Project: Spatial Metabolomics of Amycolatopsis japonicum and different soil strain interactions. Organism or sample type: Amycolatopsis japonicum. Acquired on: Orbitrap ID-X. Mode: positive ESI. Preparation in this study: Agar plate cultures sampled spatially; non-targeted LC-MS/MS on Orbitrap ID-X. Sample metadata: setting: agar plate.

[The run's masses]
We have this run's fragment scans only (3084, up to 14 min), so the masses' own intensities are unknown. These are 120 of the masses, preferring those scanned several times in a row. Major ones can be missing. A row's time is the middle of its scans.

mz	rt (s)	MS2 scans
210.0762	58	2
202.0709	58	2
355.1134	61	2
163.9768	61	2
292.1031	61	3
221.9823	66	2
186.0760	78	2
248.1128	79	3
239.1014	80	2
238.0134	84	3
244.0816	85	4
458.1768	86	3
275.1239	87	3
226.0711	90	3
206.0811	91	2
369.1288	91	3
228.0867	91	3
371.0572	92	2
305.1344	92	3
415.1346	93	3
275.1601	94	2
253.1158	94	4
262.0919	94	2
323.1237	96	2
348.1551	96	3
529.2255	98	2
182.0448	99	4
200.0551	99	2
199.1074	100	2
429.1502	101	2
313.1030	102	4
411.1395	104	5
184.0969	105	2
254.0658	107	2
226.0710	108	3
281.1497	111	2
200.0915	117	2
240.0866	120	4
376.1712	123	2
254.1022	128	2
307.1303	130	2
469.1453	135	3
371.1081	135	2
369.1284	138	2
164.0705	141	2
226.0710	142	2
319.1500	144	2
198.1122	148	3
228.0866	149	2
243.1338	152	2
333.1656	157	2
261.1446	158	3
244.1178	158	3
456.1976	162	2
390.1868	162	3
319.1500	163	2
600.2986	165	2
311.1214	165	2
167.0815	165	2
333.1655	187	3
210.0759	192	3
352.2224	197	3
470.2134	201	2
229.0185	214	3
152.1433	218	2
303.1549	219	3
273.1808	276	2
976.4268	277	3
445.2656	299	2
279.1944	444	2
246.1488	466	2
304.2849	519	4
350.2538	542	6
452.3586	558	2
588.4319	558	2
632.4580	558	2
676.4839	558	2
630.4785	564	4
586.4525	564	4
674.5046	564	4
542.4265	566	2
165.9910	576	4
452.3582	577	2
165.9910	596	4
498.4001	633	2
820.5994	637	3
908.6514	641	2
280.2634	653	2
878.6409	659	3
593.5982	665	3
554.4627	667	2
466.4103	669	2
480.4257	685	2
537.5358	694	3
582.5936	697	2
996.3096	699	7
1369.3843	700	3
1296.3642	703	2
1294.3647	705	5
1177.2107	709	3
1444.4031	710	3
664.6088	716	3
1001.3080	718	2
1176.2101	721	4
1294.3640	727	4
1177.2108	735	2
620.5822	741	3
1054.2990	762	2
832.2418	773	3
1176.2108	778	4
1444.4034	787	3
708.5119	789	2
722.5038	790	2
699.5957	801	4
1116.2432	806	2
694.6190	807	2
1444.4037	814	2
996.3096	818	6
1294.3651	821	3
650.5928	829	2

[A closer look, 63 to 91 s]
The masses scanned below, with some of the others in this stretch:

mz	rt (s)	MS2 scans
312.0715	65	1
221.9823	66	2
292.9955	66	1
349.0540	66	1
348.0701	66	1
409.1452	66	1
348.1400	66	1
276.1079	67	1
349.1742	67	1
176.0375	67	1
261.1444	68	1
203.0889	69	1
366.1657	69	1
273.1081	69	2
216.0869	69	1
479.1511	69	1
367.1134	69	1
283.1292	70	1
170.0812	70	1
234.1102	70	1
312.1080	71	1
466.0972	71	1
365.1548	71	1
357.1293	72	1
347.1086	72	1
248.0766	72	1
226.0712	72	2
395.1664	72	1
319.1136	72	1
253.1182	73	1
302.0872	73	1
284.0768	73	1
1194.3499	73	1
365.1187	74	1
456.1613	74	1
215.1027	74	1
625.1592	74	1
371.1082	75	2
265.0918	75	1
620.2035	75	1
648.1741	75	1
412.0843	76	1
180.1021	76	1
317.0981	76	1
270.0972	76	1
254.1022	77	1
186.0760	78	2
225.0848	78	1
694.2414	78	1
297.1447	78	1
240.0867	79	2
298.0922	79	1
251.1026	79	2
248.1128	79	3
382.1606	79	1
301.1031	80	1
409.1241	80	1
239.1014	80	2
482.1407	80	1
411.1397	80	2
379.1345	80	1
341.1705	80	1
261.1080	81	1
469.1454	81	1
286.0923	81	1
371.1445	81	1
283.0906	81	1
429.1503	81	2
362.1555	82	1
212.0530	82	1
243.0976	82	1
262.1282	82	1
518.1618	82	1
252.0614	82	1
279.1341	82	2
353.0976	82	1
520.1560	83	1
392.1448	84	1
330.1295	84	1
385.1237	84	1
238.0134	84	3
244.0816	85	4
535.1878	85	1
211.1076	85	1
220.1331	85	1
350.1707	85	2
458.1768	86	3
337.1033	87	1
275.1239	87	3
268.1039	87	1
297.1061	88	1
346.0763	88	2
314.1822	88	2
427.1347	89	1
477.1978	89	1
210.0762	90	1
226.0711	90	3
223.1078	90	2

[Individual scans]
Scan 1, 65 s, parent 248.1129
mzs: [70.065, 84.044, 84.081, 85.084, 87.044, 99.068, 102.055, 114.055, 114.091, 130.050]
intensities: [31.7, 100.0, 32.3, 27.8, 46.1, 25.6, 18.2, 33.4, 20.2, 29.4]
Likely formula C10H17NO6 ([M+H]+, ion C10H18NO6+).
Peaks: 70.065: C4H8N+ (C6H10O6 lost); 84.044: C4H6NO+ (C6H12O5 lost); 84.081: C5H10N+ (C5H8O6 lost); 87.044: C4H7O2+ (C6H11NO4 lost); 102.055: C4H8NO2+ (C6H10O4 lost); 114.055: C5H8NO2+ (C5H10O4 lost); 114.091: C6H12NO+ (C4H6O5 lost); 130.050: C5H8NO3+ (C5H10O3 lost)

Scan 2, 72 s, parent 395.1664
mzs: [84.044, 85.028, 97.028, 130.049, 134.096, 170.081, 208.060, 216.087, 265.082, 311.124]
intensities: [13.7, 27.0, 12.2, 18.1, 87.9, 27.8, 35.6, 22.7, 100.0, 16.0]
Small ions: 170.081 C8H12NO3+, 134.096 C9H12N+, 130.049 C5H8NO3+, 97.028 C5H5O2+, 85.028 C4H5O2+, 84.044 C4H6NO+. Formula: undetermined. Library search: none.

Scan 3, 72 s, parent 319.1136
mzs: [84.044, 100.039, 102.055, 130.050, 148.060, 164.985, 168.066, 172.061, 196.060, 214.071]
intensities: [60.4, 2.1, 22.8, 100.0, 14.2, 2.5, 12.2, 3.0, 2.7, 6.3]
Likely formula C12H18N2O8 ([M+H]+, ion C12H19N2O8+).
Peaks: 84.044: C4H6NO+; 102.055: C4H8NO2+; 130.050: C5H8NO3+ (C7H11NO5 lost); 148.060: C5H10NO4+ (C7H9NO4 lost); 168.066: C8H10NO3+ (C4H9NO5 lost); 214.071: C9H12NO5+ (C3H7NO3 lost)
Chance of each structure for C12H18N2O8 [M+H]+: CC(=O)NC(CCC(=O)NC(CCC(=O)O)C(=O)O)C(=O)O (in silico): 0.19; CC(=O)NC(CCC(=O)O)C(=O)NC(CCC(=O)O)C(=O)O: 0.04; other: 0.77

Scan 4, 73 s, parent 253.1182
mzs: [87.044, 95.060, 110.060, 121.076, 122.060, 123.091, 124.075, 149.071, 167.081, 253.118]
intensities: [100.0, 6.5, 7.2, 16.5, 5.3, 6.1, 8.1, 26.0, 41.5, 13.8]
The ion is C12H17N2O4+.
Peaks: 87.044: C4H7O2+ (C8H10N2O2 lost); 95.060: C5H7N2+ (C7H10O4 lost); 110.060: C6H8NO+ (C6H9NO3 lost); 121.076: C7H9N2+ (C5H8O4 lost); 122.060: C7H8NO+ (C5H9NO3 lost); 123.091: C7H11N2+ (C5H6O4 lost); 124.075: C7H10NO+ (C5H7NO3 lost); 149.071: C8H9N2O+ (C4H8O3 lost); 167.081: C8H11N2O2+ (C4H6O2 lost); 253.118: C12H17N2O4+ precursor

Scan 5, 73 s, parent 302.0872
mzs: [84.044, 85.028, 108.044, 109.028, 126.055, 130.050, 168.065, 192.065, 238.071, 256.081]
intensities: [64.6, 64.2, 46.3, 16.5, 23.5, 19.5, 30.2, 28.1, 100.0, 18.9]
Likely formula C12H15NO8 ([M+H]+, ion C12H16NO8+).
Peaks: 84.044: C4H6NO+; 85.028: C4H5O2+; 108.044: C6H6NO+ (C6H10O7 lost); 109.028: C6H5O2+ (C6H11NO6 lost); 126.055: C6H8NO2+ (C6H8O6 lost); 130.050: C5H8NO3+ (C7H8O5 lost); 168.065: C8H10NO3+ (C4H6O5 lost); 192.065: C10H10NO3+ (C2H6O5 lost); 238.071: C11H12NO5+ (CH2O2 + H2O lost); 256.081: C11H14NO6+ (CH2O2 lost)

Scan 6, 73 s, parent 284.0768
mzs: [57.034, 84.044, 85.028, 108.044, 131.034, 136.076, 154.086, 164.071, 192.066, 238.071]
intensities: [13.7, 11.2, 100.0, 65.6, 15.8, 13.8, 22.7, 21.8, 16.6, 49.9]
Comes out with scan 5, and together they fit one molecule, C12H15NO8, as [M+H]+ there and [M+H-H2O]+ here. So this ion is probably C12H14NO7+.
Peaks: 57.034: C3H5O+; 84.044: C4H6NO+; 85.028: C4H5O2+ (C8H9NO5 lost); 108.044: C6H6NO+ (C6H8O6 lost); 131.034: C5H7O4+ (C7H7NO3 lost); 136.076: C8H10NO+ (C4H4O6 lost); 154.086: C8H12NO2+ (C4H2O5 lost); 164.071: C9H10NO2+ (C3H4O5 lost); 192.066: C10H10NO3+ (C2H4O4 lost); 238.071: C11H12NO5+ (CH2O2 lost)

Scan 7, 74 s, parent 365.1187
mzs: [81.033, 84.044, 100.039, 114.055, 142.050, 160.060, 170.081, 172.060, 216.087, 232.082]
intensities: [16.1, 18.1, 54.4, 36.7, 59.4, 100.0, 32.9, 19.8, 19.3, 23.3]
Likely formula C13H20N2O10 ([M+H]+, ion C13H21N2O10+). Likely class: Carboxylic acids and derivatives.
Peaks: 81.033: C5H5O+; 84.044: C4H6NO+; 100.039: C4H6NO2+; 114.055: C5H8NO2+; 142.050: C6H8NO3+; 160.060: C6H10NO4+; 170.081: C8H12NO3+ (C5H9NO7 lost); 172.060: C7H10NO4+ (C6H11NO6 lost); 216.087: C9H14NO5+ (C4H7NO5 lost); 232.082: C9H14NO6+ (C4H7NO4 lost)

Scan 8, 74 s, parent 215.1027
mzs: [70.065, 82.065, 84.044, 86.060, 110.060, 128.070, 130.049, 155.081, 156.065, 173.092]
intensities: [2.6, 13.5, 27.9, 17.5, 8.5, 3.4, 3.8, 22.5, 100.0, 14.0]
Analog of Aceglutamide (CC(=O)NC(CCC(N)=O)C(=O)O); mass difference +26.0157, +C2H2. So [M+H]+ of C9H14N2O4. Likely change: C2H2 more (two carbons and a double bond). Treat the relationship as a lead only.
Peaks: 82.065: C5H8N+ (C4H7NO4 lost); 84.044: C4H6NO+ (C5H9NO3 lost); 86.060: C4H8NO+ (C5H7NO3 lost); 110.060: C6H8NO+ (C3H7NO3 lost); 128.070: C6H10NO2+ (C3H5NO2 lost); 130.049: C5H8NO3+ (C4H7NO lost); 155.081: C7H11N2O2+ (C2H4O2 lost); 156.065: C7H10NO3+ (C2H5NO lost); 173.092: C7H13N2O3+ (C2H2O lost)

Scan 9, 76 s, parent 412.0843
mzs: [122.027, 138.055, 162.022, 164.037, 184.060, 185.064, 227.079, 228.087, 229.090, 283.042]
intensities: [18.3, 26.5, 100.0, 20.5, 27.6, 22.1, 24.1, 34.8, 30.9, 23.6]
Likely formula C13H21N3O8S2 ([M+H]+, ion C13H22N3O8S2+). Likely class: Carboxylic acids and derivatives.
Peaks: 122.027: C3H8NO2S+; 138.055: C7H8NO2+; 162.022: C5H8NO3S+; 164.037: C5H10NO3S+; 184.060: C8H10NO4+; 185.064: C9H13O2S+
Chance of each structure for C13H21N3O8S2 [M+H]+: CC(=O)NC(CSSCC(NC(=O)CCC(N)C(=O)O)C(=O)O)C(=O)O (in silico): 0.10; other: 0.90

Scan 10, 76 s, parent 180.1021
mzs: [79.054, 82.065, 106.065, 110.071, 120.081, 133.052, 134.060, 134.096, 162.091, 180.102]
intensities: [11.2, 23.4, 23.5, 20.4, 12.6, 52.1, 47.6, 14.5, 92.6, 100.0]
The ion is C10H14NO2+.
Peaks: 79.054: C6H7+ (C4H7NO2 lost); 82.065: C5H8N+ (C5H6O2 lost); 106.065: C7H8N+ (C3H6O2 lost); 120.081: C8H10N+ (C2H4O2 lost); 133.052: C8H7NO+•; 134.060: C8H8NO+ (C2H6O lost); 134.096: C9H12N+ (CH2O2 lost); 162.091: C10H12NO+ (H2O lost); 180.102: C10H14NO2+ precursor

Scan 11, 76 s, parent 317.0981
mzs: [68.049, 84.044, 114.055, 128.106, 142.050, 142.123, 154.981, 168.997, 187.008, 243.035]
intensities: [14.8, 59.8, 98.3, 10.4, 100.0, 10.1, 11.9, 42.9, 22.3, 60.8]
Likely formula C12H16N2O8 ([M+H]+, ion C12H17N2O8+). Likely class: Carboxylic acids and derivatives.
Peaks: 68.049: C4H6N+; 84.044: C4H6NO+; 114.055: C5H8NO2+; 128.106: C7H14NO+ (C5H3NO7 lost); 142.050: C6H8NO3+ (C6H9NO5 lost)
Chance of each structure for C12H16N2O8 [M+H]+: O=C(O)CCC(NC(=O)CN1C(=O)CCC1C(=O)O)C(=O)O (in silico): 0.16; O=C(O)CCC(NC(=O)C1CCC(=O)N1CC(=O)O)C(=O)O (in silico): 0.04; other: 0.80

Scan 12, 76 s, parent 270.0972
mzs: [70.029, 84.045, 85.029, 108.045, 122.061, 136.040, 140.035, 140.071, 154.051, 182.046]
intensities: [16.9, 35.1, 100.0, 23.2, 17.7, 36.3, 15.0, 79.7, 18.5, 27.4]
Ion formula probably C12H16NO6+. A better scan would help confirm this.
Peaks: 70.029: C3H4NO+; 84.045: C4H6NO+ (C8H10O5 lost); 85.029: C4H5O2+ (C8H11NO4 lost); 108.045: C6H6NO+ (C6H10O5 lost); 122.061: C7H8NO+ (C5H8O5 lost); 136.040: C7H6NO2+ (C5H10O4 lost); 140.071: C7H10NO2+ (C5H6O4 lost)

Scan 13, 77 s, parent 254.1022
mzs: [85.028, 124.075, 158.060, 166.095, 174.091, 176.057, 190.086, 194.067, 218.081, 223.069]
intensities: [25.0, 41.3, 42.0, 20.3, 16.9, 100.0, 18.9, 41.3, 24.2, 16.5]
The ion is C12H16NO5+.
Peaks: 85.028: C4H5O2+ (C8H11NO3 lost); 124.075: C7H10NO+ (C5H6O4 lost); 158.060: C10H8NO+; 174.091: C11H12NO+ (CH4O4 lost); 190.086: C11H12NO2+ (CH2O2 + H2O lost); 218.081: C12H12NO3+ (2 H2O lost)

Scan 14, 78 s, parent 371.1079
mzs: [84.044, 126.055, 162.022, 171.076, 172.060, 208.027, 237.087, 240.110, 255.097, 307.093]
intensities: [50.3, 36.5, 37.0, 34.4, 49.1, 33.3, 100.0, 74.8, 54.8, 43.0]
Likely formula C15H18N2O9 ([M+H]+, ion C15H19N2O9+).
Peaks: 84.044: C4H6NO+; 126.055: C6H8NO2+; 171.076: C7H11N2O3+; 172.060: C7H10NO4+ (C8H9NO5 lost); 237.087: C11H13N2O4+ (C4H6O5 lost); 240.110: C11H16N2O4+•; 255.097: C11H15N2O5+ (C4H4O4 lost); 307.093: C14H15N2O6+ (CH2O2 + H2O lost)

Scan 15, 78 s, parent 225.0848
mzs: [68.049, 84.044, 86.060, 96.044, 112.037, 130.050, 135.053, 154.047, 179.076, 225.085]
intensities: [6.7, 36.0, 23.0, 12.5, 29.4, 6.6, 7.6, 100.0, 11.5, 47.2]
Likely formula C8H14N2O4 ([M+Na]+, ion C8H14N2NaO4+).
Peaks: 68.049: C4H6N+ (C4H8NNaO4 lost); 84.044: C4H6NO+ (C4H8NNaO3 lost); 86.060: C4H8NO+ (C4H6NNaO3 lost); 96.044: C5H6NO+ (C3H8NNaO3 lost); 112.037: C3H7NNaO2+ (C5H7NO2 lost); 130.050: C5H8NO3+ (C3H6NNaO lost); 135.053: C5H8N2NaO+ (C3H6O3 lost); 154.047: C5H9NNaO3+ (C3H5NO lost); 225.085: C8H14N2NaO4+ precursor
Chance of each structure for C8H14N2O4 [M+Na]+: Hydroxyprolyl-Alanine, CC(NC(=O)C1CC(O)CN1)C(=O)O: 0.41; 2-[[(2S)-2-acetamidopropanoyl]amino]propanoic acid, CC(=O)NC(C)C(=O)NC(C)C(=O)O: 0.04; other: 0.55

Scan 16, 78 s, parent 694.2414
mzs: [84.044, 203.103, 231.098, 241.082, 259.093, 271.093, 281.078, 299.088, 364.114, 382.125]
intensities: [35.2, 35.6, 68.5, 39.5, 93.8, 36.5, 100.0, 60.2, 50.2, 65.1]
Small ions: 84.044 C4H6NO+. Formula: undetermined. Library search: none.

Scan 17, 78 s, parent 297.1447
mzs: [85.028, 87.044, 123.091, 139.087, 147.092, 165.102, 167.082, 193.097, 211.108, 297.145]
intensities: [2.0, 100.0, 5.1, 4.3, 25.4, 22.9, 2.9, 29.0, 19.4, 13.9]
C14H21N2O5+ fits the precursor's mass; [M+H]+ of C14H20N2O5. Structure not assigned.
Peaks: 87.044: C4H7O2+; 123.091: C7H11N2+ (C7H10O5 lost); 139.087: C7H11N2O+ (C7H10O4 lost); 147.092: C9H11N2+ (C5H10O5 lost); 165.102: C9H13N2O+ (C5H8O4 lost); 193.097: C10H13N2O2+ (C4H8O3 lost); 211.108: C10H15N2O3+ (C4H6O2 lost); 297.145: C14H21N2O5+ precursor

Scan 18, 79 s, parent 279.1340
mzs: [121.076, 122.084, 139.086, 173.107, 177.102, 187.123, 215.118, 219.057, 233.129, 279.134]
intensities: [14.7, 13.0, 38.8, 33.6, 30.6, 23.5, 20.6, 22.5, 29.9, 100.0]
Ion formula probably C14H19N2O4+.
Peaks: 121.076: C7H9N2+ (C7H10O4 lost); 122.084: C7H10N2+•; 139.086: C7H11N2O+ (C7H8O3 lost); 173.107: C11H13N2+ (C3H6O4 lost); 177.102: C10H13N2O+ (C4H6O3 lost); 187.123: C12H15N2+ (C2H4O4 lost); 215.118: C13H15N2O+ (CH2O2 + H2O lost); 233.129: C13H17N2O2+ (CH2O2 lost); 279.134: C14H19N2O4+ precursor

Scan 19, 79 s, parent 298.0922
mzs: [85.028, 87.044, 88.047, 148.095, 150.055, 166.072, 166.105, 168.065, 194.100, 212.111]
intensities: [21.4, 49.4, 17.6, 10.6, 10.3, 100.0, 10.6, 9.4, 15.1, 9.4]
Ion formula probably C13H16NO7+. This ion alone may not settle the call.

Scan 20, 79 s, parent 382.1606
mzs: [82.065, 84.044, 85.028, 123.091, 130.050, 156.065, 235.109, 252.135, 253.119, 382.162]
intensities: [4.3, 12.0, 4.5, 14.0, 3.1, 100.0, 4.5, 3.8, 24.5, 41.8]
Likely formula C17H23N3O7 ([M+H]+, ion C17H24N3O7+). A better scan would help confirm this.
Peaks: 82.065: C5H8N+; 84.044: C4H6NO+; 85.028: C4H5O2+; 123.091: C7H11N2+; 156.065: C7H10NO3+; 253.119: C12H17N2O4+ (C5H7NO3 lost); 382.162: C17H24N3O7+ precursor
Chance of each structure for C17H23N3O7 [M+H]+: Phe-Glu-Ser, NC(Cc1ccccc1)C(=O)NC(CCC(=O)O)C(=O)NC(CO)C(=O)O: 0.06; Phe-Ser-Glu, NC(Cc1ccccc1)C(=O)NC(CO)C(=O)NC(CCC(=O)O)C(=O)O: 0.05; NC(Cc1ccccc1)C(=O)NC(CNC(CCC(=O)O)C(=O)O)C(=O)O (in silico): 0.03; other: 0.86

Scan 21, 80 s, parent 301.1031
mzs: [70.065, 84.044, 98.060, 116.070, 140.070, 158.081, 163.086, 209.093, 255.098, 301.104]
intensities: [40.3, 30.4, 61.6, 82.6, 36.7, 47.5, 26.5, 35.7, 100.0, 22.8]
The ion is C12H17N2O7+.
Peaks: 70.065: C4H8N+; 84.044: C4H6NO+; 98.060: C5H8NO+; 116.070: C5H10NO2+ (C7H7NO5 lost); 140.070: C7H10NO2+ (C5H7NO5 lost); 158.081: C7H12NO3+ (C5H5NO4 lost); 163.086: C9H11N2O+ (C3H6O6 lost); 209.093: C10H13N2O3+ (C2H4O4 lost); 255.098: C11H15N2O5+ (CH2O2 lost); 301.104: C12H17N2O7+ precursor

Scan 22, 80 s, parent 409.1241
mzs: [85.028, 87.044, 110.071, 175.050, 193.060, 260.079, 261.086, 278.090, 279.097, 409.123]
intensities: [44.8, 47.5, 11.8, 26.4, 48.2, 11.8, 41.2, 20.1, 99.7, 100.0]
Ranked ion formulas (unconfirmed): C18H21N2O9+ 0.87. If right, neutral C18H20N2O9, [M+H]+. Assuming C18H21N2O9+: assigned ions: 279.097 C13H15N2O5+, 261.086 C13H13N2O4+, 193.060 C9H9N2O3+, 175.050 C9H7N2O2+, 87.044 C4H7O2+, 85.028 C4H5O2+. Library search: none.

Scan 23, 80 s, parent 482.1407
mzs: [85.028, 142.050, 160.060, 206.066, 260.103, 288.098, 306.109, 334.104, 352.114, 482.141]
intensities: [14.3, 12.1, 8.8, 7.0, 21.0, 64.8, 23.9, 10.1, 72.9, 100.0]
Ion formula probably C20H24N3O11+. Likely class: Organooxygen compounds.
Peaks: 85.028: C4H5O2+; 142.050: C6H8NO3+; 160.060: C6H10NO4+; 206.066: C7H12NO6+; 260.103: C13H14N3O3+; 306.109: C14H16N3O5+ (C6H8O6 lost); 334.104: C15H16N3O6+ (C5H8O5 lost); 352.114: C15H18N3O7+ (C5H6O4 lost); 482.141: C20H24N3O11+ precursor
Chance of each structure for C20H23N3O11 [M+H]+: CCN(CC)C(=O)C(C#N)=Cc1cc(OC2OC(C(=O)O)C(O)C(O)C2O)c(O)c([N+](=O)[O-])c1: 0.36; other: 0.64

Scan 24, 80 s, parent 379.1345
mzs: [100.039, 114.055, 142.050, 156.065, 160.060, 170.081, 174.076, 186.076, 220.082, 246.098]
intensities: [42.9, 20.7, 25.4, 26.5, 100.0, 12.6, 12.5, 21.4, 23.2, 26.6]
Likely formula C14H22N2O10 ([M+H]+, ion C14H23N2O10+).
Peaks: 100.039: C4H6NO2+; 114.055: C5H8NO2+; 142.050: C6H8NO3+; 156.065: C7H10NO3+; 160.060: C6H10NO4+; 170.081: C8H12NO3+; 174.076: C7H12NO4+; 186.076: C8H12NO4+ (C6H11NO6 lost); 220.082: C8H14NO6+ (C6H9NO4 lost); 246.098: C10H16NO6+ (C4H7NO4 lost)

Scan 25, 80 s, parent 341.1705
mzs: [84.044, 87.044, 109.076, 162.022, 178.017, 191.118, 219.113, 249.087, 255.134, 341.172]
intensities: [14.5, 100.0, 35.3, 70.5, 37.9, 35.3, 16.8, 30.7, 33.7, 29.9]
Small ions: 109.076 C6H9N2+, 87.044 C4H7O2+, 84.044 C4H6NO+. Formula: undetermined. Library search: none.

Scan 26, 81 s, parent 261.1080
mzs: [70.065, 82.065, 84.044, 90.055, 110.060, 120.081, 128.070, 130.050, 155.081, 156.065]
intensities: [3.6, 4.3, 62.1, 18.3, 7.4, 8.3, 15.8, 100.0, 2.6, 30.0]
Likely formula C10H16N2O6 ([M+H]+, ion C10H17N2O6+).
Peaks: 82.065: C5H8N+ (C5H9NO6 lost); 84.044: C4H6NO+ (C6H11NO5 lost); 90.055: C3H8NO2+ (C7H9NO4 lost); 110.060: C6H8NO+ (C4H9NO5 lost); 120.081: C8H10N+ (C2H7NO6 lost); 128.070: C6H10NO2+ (C4H7NO4 lost); 130.050: C5H8NO3+ (C5H9NO3 lost); 156.065: C7H10NO3+ (C3H7NO3 lost)
Chance of each structure for C10H16N2O6 [M+H]+: CC(=O)NC(CCC(=O)NC(C)C(=O)O)C(=O)O (in silico): 0.18; other: 0.82

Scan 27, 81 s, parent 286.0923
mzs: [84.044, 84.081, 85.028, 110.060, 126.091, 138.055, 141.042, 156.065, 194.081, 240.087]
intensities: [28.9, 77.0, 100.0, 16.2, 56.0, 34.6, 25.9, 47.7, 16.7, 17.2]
The ion is C12H16NO7+.
Peaks: 84.044: C4H6NO+; 84.081: C5H10N+; 85.028: C4H5O2+; 110.060: C6H8NO+ (C6H8O6 lost); 126.091: C7H12NO+ (C5H4O6 lost); 138.055: C7H8NO2+ (C5H8O5 lost); 141.042: C6H7NO3+•; 156.065: C7H10NO3+ (C5H6O4 lost); 194.081: C10H12NO3+ (C2H4O4 lost); 240.087: C11H14NO5+ (CH2O2 lost)

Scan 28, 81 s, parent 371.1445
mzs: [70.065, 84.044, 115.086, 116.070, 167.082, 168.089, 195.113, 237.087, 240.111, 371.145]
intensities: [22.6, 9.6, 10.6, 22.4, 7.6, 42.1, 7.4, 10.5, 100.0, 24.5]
Small ions: 167.082 C8H11N2O2+, 116.070 C5H10NO2+, 115.086 C5H11N2O+, 84.044 C4H6NO+, 70.065 C4H8N+. Ranked ion formulas (unconfirmed): C16H23N2O8+ 0.48. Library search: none.

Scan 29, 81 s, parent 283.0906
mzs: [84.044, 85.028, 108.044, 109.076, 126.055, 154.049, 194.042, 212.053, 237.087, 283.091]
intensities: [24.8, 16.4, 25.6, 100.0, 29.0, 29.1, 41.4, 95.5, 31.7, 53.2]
Appears at about the same time as scan 26, and the two masses fit one molecule, C10H16N2O6, as [M+H]+ there and [M+Na]+ here. The ion is then C10H16N2NaO6+.
Peaks: 84.044: C4H6NO+ (C6H10NNaO5 lost); 85.028: C4H5O2+ (C6H11N2NaO4 lost); 108.044: C6H6NO+ (C4H10NNaO5 lost); 109.076: C6H9N2+ (C4H7NaO6 lost); 126.055: C6H8NO2+ (C4H8NNaO4 lost); 154.049: C7H8NO3+ (C3H8NNaO3 lost); 194.042: C7H9NNaO4+ (C3H7NO2 lost); 212.053: C7H11NNaO5+ (C3H5NO lost); 283.091: C10H16N2NaO6+ precursor

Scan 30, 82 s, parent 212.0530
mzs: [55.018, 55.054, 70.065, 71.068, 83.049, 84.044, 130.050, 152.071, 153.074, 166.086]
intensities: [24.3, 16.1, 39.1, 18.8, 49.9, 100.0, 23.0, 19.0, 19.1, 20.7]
[M+Na]+ of C7H11NO5; best candidate, uncertain: 4-(1-carboxyethylamino)-4-oxobutanoic acid, CC(NC(=O)CCC(=O)O)C(=O)O. Likely class: Carboxylic acids and derivatives. This ion alone may not settle the call.
Peaks: 55.018: C3H3O+ (C4H8NNaO4 lost); 55.054: C4H7+ (C3H4NNaO5 lost); 70.065: C4H8N+ (C3H3NaO5 lost); 83.049: C5H7O+ (C2H4NNaO4 lost); 84.044: C4H6NO+ (C3H5NaO4 lost); 130.050: C5H8NO3+ (C2H3NaO2 lost)

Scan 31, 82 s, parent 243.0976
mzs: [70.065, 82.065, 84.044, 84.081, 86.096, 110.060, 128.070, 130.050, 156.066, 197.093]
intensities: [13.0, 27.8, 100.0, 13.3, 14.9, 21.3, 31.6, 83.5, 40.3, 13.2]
Comes out with scan 26, and the two masses fit one molecule, C10H16N2O6, as [M+H]+ there and [M+H-H2O]+ here. So this ion is probably C10H15N2O5+.
Peaks: 70.065: C4H8N+ (C6H7NO5 lost); 82.065: C5H8N+ (C5H7NO5 lost); 84.044: C4H6NO+ (C6H9NO4 lost); 84.081: C5H10N+ (C5H5NO5 lost); 86.096: C5H12N+ (C5H3NO5 lost); 110.060: C6H8NO+ (C4H7NO4 lost); 128.070: C6H10NO2+ (C4H5NO3 lost); 130.050: C5H8NO3+ (C5H7NO2 lost); 156.066: C7H10NO3+ (C3H5NO2 lost); 197.093: C9H13N2O3+ (CH2O2 lost)

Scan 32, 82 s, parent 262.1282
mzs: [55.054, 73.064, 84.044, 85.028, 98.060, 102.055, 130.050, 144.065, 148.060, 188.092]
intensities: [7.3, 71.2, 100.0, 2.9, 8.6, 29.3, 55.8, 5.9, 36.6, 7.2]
Likely formula C11H19NO6 ([M+H]+, ion C11H20NO6+).
Peaks: 55.054: C4H7+; 73.064: C4H9O+ (C7H11NO5 lost); 84.044: C4H6NO+ (C7H14O5 lost); 98.060: C5H8NO+ (C6H12O5 lost); 102.055: C4H8NO2+ (C7H12O4 lost); 130.050: C5H8NO3+ (C6H12O3 lost); 144.065: C6H10NO3+ (C5H10O3 lost); 148.060: C5H10NO4+ (C6H10O2 lost); 188.092: C8H14NO4+ (C3H6O2 lost)

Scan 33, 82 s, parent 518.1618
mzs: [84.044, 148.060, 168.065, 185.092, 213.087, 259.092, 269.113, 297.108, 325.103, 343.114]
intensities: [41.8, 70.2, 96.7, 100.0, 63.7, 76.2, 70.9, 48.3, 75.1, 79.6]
The ion is C20H28N3O13+. This ion alone may not settle the call.
Peaks: 84.044: C4H6NO+; 148.060: C5H10NO4+; 168.065: C8H10NO3+; 185.092: C8H13N2O3+; 213.087: C9H13N2O4+; 259.092: C10H15N2O6+; 269.113: C12H17N2O5+; 297.108: C13H17N2O6+; 325.103: C14H17N2O7+ (C6H11NO6 lost); 343.114: C14H19N2O8+ (C6H9NO5 lost)

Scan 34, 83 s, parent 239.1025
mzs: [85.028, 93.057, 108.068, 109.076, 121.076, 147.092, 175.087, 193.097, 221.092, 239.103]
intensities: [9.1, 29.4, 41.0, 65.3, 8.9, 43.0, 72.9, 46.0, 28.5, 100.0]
The ion is C11H15N2O4+.
Peaks: 85.028: C4H5O2+ (C7H10N2O2 lost); 93.057: C6H7N+•; 108.068: C6H8N2+•; 109.076: C6H9N2+ (C5H6O4 lost); 121.076: C7H9N2+ (C4H6O4 lost); 147.092: C9H11N2+ (C2H4O4 lost); 175.087: C10H11N2O+ (CH2O2 + H2O lost); 193.097: C10H13N2O2+ (CH2O2 lost); 221.092: C11H13N2O3+ (H2O lost); 239.103: C11H15N2O4+ precursor

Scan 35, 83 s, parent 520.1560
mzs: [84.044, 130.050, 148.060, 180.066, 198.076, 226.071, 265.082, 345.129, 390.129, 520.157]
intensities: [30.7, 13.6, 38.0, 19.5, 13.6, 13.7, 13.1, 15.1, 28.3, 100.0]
Small ions: 148.060 C5H10NO4+, 130.050 C5H8NO3+, 84.044 C4H6NO+. Formula: undetermined. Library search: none.

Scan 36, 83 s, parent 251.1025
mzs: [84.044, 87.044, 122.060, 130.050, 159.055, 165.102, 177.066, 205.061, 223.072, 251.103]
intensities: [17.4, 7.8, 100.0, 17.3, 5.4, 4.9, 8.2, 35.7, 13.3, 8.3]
The ion is C12H15N2O4+.
Peaks: 84.044: C4H6NO+ (C8H9NO3 lost); 87.044: C4H7O2+ (C8H8N2O2 lost); 122.060: C7H8NO+ (C5H7NO3 lost); 130.050: C5H8NO3+ (C7H7NO lost); 159.055: C9H7N2O+ (C3H8O3 lost); 165.102: C9H13N2O+ (C3H2O3 lost); 177.066: C9H9N2O2+ (C3H6O2 lost); 205.061: C10H9N2O3+ (C2H6O lost); 223.072: C10H11N2O4+ (C2H4 lost); 251.103: C12H15N2O4+ precursor

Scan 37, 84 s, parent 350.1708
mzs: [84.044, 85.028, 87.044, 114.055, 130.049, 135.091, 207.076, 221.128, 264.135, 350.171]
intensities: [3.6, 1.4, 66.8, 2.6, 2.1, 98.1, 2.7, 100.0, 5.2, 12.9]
Ion formula probably C17H24N3O5+. This ion alone may not settle the call.
Peaks: 87.044: C4H7O2+; 135.091: C8H11N2+; 221.128: C12H17N2O2+ (C5H7NO3 lost); 264.135: C13H18N3O3+ (C4H6O2 lost); 350.171: C17H24N3O5+ precursor

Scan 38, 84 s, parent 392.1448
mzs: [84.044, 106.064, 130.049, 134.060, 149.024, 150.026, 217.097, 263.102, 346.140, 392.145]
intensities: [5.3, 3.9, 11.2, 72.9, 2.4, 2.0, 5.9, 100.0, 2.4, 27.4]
C18H22N3O7+ fits the precursor's mass; [M+H]+ of C18H21N3O7. Structure not assigned.
Peaks: 84.044: C4H6NO+; 130.049: C5H8NO3+; 134.060: C8H8NO+; 217.097: C12H13N2O2+ (C6H9NO5 lost); 263.102: C13H15N2O4+ (C5H7NO3 lost); 392.145: C18H22N3O7+ precursor

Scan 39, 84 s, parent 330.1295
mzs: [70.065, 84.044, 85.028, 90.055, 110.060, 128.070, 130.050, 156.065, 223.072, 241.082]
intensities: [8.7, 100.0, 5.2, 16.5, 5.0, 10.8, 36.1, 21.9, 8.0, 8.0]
The ion is C13H20N3O7+.
Peaks: 70.065: C4H8N+; 84.044: C4H6NO+; 85.028: C4H5O2+; 90.055: C3H8NO2+; 110.060: C6H8NO+; 128.070: C6H10NO2+; 130.050: C5H8NO3+; 156.065: C7H10NO3+ (C6H10N2O4 lost); 223.072: C10H11N2O4+ (C3H9NO3 lost); 241.082: C10H13N2O5+ (C3H7NO2 lost)

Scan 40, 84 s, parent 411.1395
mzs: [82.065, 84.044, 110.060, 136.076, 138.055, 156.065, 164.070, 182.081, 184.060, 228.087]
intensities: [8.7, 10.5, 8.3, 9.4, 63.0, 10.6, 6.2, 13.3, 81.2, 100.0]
Best formula C18H22N2O9 as [M+H]+; not identified further.
Peaks: 82.065: C5H8N+; 84.044: C4H6NO+; 110.060: C6H8NO+; 136.076: C8H10NO+; 138.055: C7H8NO2+; 156.065: C7H10NO3+; 164.070: C9H10NO2+; 182.081: C9H12NO3+; 184.060: C8H10NO4+; 228.087: C10H14NO5+ (C8H9NO4 lost)

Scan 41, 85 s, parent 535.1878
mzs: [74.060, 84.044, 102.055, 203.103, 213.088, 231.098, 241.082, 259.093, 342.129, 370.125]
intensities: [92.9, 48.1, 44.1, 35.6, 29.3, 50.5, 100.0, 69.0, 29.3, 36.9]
Likely formula C20H30N4O13 ([M+H]+, ion C20H31N4O13+).
Peaks: 74.060: C3H8NO+; 84.044: C4H6NO+; 102.055: C4H8NO2+; 203.103: C8H15N2O4+; 231.098: C9H15N2O5+; 241.082: C10H13N2O5+; 259.093: C10H15N2O6+; 342.129: C14H20N3O7+ (C6H11NO6 lost)

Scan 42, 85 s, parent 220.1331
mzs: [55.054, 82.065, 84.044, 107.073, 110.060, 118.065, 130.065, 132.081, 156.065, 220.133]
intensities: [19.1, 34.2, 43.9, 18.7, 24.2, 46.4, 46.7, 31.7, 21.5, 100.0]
Likely formula C13H17NO2 ([M+H]+, ion C13H18NO2+).
Peaks: 55.054: C4H7+ (C9H11NO2 lost); 82.065: C5H8N+ (C8H10O2 lost); 84.044: C4H6NO+ (C9H12O lost); 107.073: C7H9N+•; 110.060: C6H8NO+ (C7H10O lost); 118.065: C8H8N+ (C5H10O2 lost); 130.065: C9H8N+ (C4H10O2 lost); 132.081: C9H10N+ (C4H8O2 lost); 220.133: C13H18NO2+ precursor

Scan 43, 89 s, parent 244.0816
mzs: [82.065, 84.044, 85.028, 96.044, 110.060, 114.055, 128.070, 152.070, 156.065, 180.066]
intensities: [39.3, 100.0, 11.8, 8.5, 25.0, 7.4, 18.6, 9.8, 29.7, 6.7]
The ion is C10H14NO6+. Likely class: Carboxylic acids and derivatives.
Peaks: 82.065: C5H8N+ (C5H6O6 lost); 84.044: C4H6NO+ (C6H8O5 lost); 85.028: C4H5O2+ (C6H9NO4 lost); 96.044: C5H6NO+ (C5H8O5 lost); 110.060: C6H8NO+ (C4H6O5 lost); 114.055: C5H8NO2+ (C5H6O4 lost); 128.070: C6H10NO2+ (C4H4O4 lost); 152.070: C8H10NO2+ (C2H4O4 lost); 156.065: C7H10NO3+ (C3H4O3 lost); 180.066: C9H10NO3+ (CH2O2 + H2O lost)
Chance of each structure for C10H13NO6 [M+H]+: 2-(2,6-dioxopiperidin-1-yl)pentanedioic acid, O=C(O)CCC(C(=O)O)N1C(=O)CCCC1=O: 0.11; other: 0.89

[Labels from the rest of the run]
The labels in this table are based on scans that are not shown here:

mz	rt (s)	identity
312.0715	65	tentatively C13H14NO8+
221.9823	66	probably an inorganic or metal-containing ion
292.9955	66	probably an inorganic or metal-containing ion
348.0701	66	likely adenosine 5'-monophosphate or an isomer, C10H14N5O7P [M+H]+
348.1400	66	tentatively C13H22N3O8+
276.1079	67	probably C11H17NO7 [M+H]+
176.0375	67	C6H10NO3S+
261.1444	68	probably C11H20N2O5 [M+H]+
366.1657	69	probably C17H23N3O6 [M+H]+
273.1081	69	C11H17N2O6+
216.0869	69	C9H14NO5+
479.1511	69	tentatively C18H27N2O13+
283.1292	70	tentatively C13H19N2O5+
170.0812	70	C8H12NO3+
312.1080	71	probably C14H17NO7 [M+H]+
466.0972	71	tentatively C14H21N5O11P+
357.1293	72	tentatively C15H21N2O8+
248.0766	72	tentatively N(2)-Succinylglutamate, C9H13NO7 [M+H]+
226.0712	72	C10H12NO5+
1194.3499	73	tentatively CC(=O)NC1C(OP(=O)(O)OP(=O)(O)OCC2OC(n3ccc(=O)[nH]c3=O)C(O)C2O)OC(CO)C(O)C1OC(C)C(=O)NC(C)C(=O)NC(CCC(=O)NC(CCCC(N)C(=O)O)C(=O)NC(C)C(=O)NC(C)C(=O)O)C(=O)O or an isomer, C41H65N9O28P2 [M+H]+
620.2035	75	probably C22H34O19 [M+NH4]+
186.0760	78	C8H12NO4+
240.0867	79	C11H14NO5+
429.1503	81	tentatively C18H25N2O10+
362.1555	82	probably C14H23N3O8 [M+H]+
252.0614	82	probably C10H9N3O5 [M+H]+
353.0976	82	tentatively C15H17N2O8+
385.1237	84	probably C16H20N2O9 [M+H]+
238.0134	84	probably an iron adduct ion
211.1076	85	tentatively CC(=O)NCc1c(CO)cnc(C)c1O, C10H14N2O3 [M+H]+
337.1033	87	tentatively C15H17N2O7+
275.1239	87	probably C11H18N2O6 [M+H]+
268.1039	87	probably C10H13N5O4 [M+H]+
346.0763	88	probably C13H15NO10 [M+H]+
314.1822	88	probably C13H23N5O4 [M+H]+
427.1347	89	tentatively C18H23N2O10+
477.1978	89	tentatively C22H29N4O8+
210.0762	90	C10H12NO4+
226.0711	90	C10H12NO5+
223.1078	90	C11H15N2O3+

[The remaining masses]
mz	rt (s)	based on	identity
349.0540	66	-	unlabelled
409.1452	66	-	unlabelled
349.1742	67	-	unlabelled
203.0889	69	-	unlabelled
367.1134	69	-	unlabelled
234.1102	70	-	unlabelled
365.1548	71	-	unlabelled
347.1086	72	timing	probably [M+H-H2O]+ of the molecule that gives 365.1187 (C13H20N2O10)
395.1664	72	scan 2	unlabelled
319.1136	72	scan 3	probably C12H18N2O8 [M+H]+
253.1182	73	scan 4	C12H17N2O4+
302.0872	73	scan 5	probably C12H15NO8 [M+H]+
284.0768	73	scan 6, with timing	probably [M+H-H2O]+ of the molecule that gives 302.0872 (C12H15NO8)
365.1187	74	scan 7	probably C13H20N2O10 [M+H]+
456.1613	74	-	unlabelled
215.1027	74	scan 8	probably C9H14N2O4 [M+H]+
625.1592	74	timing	probably [M+Na]+ of the molecule that gives 620.2035 (C22H34O19)
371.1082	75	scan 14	probably C15H18N2O9 [M+H]+
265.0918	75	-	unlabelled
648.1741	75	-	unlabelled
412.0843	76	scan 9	probably C13H21N3O8S2 [M+H]+
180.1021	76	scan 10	C10H14NO2+
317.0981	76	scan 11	probably C12H16N2O8 [M+H]+
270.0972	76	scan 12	tentatively C12H16NO6+
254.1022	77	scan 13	C12H16NO5+
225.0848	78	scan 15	probably C8H14N2O4 [M+Na]+
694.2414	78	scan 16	unlabelled
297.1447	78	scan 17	probably C14H20N2O5 [M+H]+
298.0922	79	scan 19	tentatively C13H16NO7+
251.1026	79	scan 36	C12H15N2O4+
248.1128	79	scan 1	probably C10H17NO6 [M+H]+
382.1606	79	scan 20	probably C17H23N3O7 [M+H]+
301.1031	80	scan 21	C12H17N2O7+
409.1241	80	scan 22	unlabelled
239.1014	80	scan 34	C11H15N2O4+
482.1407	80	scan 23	tentatively C20H24N3O11+
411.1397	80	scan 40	probably C18H22N2O9 [M+H]+
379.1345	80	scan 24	probably C14H22N2O10 [M+H]+
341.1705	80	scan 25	unlabelled
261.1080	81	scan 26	probably C10H16N2O6 [M+H]+
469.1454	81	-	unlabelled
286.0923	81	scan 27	C12H16NO7+
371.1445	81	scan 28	unlabelled
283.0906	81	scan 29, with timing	probably [M+Na]+ of the molecule that gives 261.1080 (C10H16N2O6)
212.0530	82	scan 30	tentatively 4-(1-carboxyethylamino)-4-oxobutanoic acid, C7H11NO5 [M+Na]+
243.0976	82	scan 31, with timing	probably [M+H-H2O]+ of the molecule that gives 261.1080 (C10H16N2O6)
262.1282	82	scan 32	probably C11H19NO6 [M+H]+
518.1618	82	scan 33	probably C20H28N3O13+
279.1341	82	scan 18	tentatively C14H19N2O4+
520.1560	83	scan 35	unlabelled
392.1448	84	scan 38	probably C18H21N3O7 [M+H]+
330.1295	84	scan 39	C13H20N3O7+
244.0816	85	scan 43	C10H14NO6+
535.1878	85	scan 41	probably C20H30N4O13 [M+H]+
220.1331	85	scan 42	probably C13H17NO2 [M+H]+
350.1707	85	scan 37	tentatively C17H24N3O5+
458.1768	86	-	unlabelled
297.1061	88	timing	probably [M+Na]+ of the molecule that gives 275.1239 (C11H18N2O6)

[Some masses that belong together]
- At 73 s, 2 masses probably come from one molecule, C12H15NO8: 302.0872 [M+H]+ and 284.0768 [M+H-H2O]+.
- At 74 s, 2 masses probably come from one molecule, C13H20N2O10: 365.1187 [M+H]+ and 347.1086 [M+H-H2O]+.
- At 75 s, 2 masses probably come from one molecule, C22H34O19: 620.2035 [M+NH4]+ and 625.1592 [M+Na]+.
- At 81 s, 3 masses probably come from one molecule, C10H16N2O6: 261.1080 [M+H]+, 283.0906 [M+Na]+ and 243.0976 [M+H-H2O]+.
- At 87 s, 2 masses probably come from one molecule, C11H18N2O6: 275.1239 [M+H]+ and 297.1061 [M+Na]+.